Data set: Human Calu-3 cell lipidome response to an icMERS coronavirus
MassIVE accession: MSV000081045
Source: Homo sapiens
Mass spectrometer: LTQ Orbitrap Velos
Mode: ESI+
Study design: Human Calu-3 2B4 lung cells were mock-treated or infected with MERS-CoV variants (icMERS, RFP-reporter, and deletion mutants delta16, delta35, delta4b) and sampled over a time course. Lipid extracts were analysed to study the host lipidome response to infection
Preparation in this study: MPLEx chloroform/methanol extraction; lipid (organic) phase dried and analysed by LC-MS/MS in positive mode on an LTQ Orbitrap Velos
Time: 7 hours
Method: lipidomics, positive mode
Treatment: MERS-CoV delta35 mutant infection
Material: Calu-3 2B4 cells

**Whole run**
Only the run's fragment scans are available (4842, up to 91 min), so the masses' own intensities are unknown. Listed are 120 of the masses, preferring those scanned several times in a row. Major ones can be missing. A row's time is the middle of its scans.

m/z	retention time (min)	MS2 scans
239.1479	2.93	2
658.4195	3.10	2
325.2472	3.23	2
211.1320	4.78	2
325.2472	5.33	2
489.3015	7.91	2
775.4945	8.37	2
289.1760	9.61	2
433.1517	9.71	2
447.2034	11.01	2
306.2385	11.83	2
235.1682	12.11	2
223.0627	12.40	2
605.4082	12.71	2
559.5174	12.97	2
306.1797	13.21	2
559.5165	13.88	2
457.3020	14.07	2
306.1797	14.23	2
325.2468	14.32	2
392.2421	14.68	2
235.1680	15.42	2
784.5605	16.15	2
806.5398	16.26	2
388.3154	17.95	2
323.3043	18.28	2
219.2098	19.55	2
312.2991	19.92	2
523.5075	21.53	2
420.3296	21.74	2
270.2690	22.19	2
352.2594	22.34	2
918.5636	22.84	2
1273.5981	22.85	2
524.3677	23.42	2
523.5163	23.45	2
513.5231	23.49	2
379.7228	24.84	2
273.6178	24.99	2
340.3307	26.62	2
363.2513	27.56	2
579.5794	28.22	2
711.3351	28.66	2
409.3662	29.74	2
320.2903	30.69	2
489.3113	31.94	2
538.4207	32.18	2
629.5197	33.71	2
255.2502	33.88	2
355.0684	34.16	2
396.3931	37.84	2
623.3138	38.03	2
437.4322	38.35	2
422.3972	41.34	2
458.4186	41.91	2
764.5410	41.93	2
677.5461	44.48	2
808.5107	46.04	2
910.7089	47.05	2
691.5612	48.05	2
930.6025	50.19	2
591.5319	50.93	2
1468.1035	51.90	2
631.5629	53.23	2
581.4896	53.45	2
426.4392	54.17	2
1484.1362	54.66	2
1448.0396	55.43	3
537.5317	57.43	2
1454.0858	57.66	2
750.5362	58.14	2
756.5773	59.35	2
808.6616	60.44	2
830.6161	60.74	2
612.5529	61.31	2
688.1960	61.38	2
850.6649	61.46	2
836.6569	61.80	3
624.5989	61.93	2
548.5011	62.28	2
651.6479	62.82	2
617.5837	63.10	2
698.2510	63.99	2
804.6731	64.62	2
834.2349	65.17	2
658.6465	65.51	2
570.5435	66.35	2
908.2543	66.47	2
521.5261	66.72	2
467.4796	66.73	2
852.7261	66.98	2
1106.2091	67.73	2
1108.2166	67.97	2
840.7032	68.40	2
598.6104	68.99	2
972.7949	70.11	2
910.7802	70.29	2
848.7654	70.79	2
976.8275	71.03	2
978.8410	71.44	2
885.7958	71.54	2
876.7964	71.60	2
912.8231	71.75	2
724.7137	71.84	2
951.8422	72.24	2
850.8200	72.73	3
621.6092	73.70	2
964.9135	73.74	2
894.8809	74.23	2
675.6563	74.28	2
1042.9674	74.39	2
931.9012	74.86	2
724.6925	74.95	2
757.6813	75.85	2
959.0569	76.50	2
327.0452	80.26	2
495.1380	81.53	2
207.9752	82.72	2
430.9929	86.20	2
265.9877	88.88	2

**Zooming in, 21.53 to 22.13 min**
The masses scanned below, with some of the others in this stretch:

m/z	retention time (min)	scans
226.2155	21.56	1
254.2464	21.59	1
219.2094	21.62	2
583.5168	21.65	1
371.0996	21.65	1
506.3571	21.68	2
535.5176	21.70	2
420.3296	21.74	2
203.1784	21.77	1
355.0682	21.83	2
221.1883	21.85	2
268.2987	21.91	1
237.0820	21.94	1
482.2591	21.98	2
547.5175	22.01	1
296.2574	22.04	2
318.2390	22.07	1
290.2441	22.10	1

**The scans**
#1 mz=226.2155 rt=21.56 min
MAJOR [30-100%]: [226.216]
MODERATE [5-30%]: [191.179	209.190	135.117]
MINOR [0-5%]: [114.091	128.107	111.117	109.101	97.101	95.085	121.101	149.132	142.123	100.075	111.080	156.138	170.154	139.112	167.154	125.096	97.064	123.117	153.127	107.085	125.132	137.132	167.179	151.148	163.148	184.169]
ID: Composition C14H28NO+; not identified further. Class: Fatty Acyls.
Annotated peaks: 95.085 = C7H11+; 97.064 = C6H9O+; 97.101 = C7H13+; 100.075 = C5H10NO+; 107.085 = C8H11+; 109.101 = C8H13+; 111.080 = C7H11O+; 111.117 = C8H15+; 114.091 = C6H12NO+; 121.101 = C9H13+; 123.117 = C9H15+; 125.096 = C8H13O+; 128.107 = C7H14NO+ (C7H14 lost); 139.112 = C9H15O+ (C5H13N lost); 142.123 = C8H16NO+ (C6H12 lost); 149.132 = C11H17+; 153.127 = C10H17O+ (C4H11N lost); 156.138 = C9H18NO+ (C5H10 lost); 170.154 = C10H20NO+ (C4H8 lost); 191.179 = C14H23+ (H2O + NH3 lost); 209.190 = C14H25O+ (NH3 lost); 226.216 = C14H28NO+ (precursor)

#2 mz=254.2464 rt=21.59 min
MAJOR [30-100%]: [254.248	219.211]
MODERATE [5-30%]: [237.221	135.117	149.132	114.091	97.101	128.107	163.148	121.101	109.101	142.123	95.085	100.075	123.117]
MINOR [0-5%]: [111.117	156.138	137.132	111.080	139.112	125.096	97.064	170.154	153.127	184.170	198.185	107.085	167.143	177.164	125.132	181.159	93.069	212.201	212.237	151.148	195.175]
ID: Likely formula C16H31NO ([M+H]+, ion C16H32NO+). Class: Fatty Acyls.
Annotated peaks: 95.085 = C7H11+; 97.064 = C6H9O+; 97.101 = C7H13+; 100.075 = C5H10NO+; 107.085 = C8H11+; 109.101 = C8H13+; 111.080 = C7H11O+; 111.117 = C8H15+; 114.091 = C6H12NO+; 121.101 = C9H13+; 123.117 = C9H15+; 125.096 = C8H13O+; 125.132 = C9H17+; 128.107 = C7H14NO+; 135.117 = C10H15+; 137.132 = C10H17+; 139.112 = C9H15O+; 142.123 = C8H16NO+; 153.127 = C10H17O+; 156.138 = C9H18NO+ (C7H14 lost); 167.143 = C11H19O+ (C5H13N lost); 170.154 = C10H20NO+ (C6H12 lost); 177.164 = C13H21+; 181.159 = C12H21O+ (C4H11N lost); 184.170 = C11H22NO+ (C5H10 lost); 198.185 = C12H24NO+ (C4H8 lost); 219.211 = C16H27+ (H2O + NH3 lost); 237.221 = C16H29O+ (NH3 lost); 254.248 = C16H32NO+ (precursor)

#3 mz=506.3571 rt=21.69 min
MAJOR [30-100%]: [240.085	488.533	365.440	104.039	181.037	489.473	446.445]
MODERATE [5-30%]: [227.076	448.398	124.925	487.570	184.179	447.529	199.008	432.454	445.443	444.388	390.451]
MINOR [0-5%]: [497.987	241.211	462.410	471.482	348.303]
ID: Composition C26H53NO6P+; not identified further. A better scan would help confirm this.

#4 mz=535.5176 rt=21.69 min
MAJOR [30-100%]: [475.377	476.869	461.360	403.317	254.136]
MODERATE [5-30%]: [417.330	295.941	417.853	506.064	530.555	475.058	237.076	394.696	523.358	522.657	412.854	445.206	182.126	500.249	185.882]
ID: Best ion formula, uncertain: C34H67N2O2+. Another ion of the same compound would help confirm this.

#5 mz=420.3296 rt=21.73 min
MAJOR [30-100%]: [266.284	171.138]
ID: Best ion formula, uncertain: C22H46NO6+.
Annotated peaks: 171.138 = C10H19O2+; 266.284 = C18H36N+

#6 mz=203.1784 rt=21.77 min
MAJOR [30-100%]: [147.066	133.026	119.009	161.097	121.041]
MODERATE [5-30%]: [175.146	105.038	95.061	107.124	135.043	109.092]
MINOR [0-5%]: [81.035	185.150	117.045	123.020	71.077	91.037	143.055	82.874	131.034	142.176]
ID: Composition C15H23+; not identified further. A better scan would help confirm this. Some main peaks are unassigned, so the spectrum may be mixed.

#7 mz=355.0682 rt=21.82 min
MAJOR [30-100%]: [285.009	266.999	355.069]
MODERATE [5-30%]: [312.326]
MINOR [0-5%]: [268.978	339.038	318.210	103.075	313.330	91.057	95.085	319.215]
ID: Reads as siloxane background ion.

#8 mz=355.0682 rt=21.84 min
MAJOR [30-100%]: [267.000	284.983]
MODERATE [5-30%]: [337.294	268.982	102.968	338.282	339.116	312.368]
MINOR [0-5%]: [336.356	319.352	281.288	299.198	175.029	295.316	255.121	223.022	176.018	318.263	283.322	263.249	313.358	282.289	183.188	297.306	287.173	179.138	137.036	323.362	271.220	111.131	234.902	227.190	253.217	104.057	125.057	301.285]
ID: Reads as siloxane background ion. A better scan would help confirm this.

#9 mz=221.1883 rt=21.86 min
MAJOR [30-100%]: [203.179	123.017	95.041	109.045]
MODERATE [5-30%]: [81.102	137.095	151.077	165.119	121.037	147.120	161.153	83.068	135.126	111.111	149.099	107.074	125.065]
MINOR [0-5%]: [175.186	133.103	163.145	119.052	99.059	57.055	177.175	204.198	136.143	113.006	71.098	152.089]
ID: Best ion formula, uncertain: C15H25O+. Some main peaks are unassigned, so the spectrum may be mixed.

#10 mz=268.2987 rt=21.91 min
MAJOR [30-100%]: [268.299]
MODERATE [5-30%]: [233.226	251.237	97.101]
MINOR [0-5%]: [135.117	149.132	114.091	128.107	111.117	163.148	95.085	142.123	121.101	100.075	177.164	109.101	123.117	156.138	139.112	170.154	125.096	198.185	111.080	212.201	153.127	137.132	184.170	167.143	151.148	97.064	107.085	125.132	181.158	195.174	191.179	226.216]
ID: Best ion formula, uncertain: C18H38N+. A better scan would help confirm this.

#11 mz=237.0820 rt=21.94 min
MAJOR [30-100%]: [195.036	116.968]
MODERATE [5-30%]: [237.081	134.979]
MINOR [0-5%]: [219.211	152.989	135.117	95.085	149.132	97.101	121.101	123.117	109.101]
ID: Reads as inorganic or metal-containing ion.

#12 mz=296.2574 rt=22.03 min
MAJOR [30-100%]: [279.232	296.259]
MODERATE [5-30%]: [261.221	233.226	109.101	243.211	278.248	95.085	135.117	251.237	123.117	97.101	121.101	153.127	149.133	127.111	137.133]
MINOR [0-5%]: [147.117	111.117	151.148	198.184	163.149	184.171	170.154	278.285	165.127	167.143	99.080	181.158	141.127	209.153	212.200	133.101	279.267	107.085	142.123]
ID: Composition C18H34NO2+; not identified further.
Annotated peaks: 95.085 = C7H11+; 97.101 = C7H13+; 109.101 = C8H13+; 111.117 = C8H15+; 121.101 = C9H13+; 123.117 = C9H15+; 127.111 = C8H15O+; 135.117 = C10H15+; 137.133 = C10H17+; 147.117 = C11H15+; 149.133 = C11H17+; 153.127 = C10H17O+; 233.226 = C17H29+ (CH5NO2 lost); 243.211 = C18H27+ (2 H2O + NH3 lost); 251.237 = C17H31O+ (CH3NO lost); 261.221 = C18H29O+ (H2O + NH3 lost); 278.248 = C18H32NO+ (H2O lost); 279.232 = C18H31O2+ (NH3 lost); 296.259 = C18H34NO2+ (precursor)

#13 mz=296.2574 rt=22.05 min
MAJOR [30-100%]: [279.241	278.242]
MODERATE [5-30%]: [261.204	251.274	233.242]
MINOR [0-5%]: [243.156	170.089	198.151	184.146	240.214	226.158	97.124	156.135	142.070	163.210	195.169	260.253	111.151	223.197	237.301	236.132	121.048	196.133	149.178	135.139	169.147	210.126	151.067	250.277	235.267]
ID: Composition C18H34NO2+; not identified further. A better scan would help confirm this. Some main peaks are unassigned, so the spectrum may be mixed.

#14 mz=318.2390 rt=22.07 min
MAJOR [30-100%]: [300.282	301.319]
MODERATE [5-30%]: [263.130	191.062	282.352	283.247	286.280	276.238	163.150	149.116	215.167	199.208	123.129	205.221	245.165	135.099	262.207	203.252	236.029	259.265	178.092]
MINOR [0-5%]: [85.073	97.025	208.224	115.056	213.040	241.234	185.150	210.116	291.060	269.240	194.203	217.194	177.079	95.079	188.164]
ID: Composition C18H33NNaO2+; not identified further. Another ion of the same compound would help confirm this. Some main peaks are unassigned, so the spectrum may be mixed.

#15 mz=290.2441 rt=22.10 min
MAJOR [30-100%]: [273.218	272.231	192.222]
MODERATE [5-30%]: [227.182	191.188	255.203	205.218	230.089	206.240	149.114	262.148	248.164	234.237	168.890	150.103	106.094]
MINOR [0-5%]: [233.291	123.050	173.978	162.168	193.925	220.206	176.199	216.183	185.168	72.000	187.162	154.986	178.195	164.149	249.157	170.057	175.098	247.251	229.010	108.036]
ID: Composition C17H33NNaO+; not identified further. Another ion of the same compound would help confirm this.

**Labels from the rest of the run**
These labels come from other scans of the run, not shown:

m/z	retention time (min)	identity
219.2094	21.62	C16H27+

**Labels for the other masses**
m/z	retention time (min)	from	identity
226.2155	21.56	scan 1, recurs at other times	C14H28NO+ (perhaps background, or a peak's tail)
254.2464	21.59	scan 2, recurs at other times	probably C16H31NO [M+H]+ (perhaps background, or a peak's tail)
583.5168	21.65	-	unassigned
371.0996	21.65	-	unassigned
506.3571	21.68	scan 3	probably C26H53NO6P+
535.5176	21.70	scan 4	tentatively C34H67N2O2+
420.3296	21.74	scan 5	tentatively C22H46NO6+
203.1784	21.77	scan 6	probably C15H23+ (the spectrum may be mixed)
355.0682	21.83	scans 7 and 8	probably a siloxane background ion
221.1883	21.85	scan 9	tentatively C15H25O+ (the spectrum may be mixed)
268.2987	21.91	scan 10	tentatively C18H38N+
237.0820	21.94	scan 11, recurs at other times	probably an inorganic or metal-containing ion (perhaps background, or a peak's tail)
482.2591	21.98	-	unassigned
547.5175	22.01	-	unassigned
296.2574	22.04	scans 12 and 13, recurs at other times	C18H34NO2+ (perhaps background, or a peak's tail)
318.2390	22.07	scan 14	probably C18H33NNaO2+ (the spectrum may be mixed)
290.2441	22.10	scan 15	probably C17H33NNaO+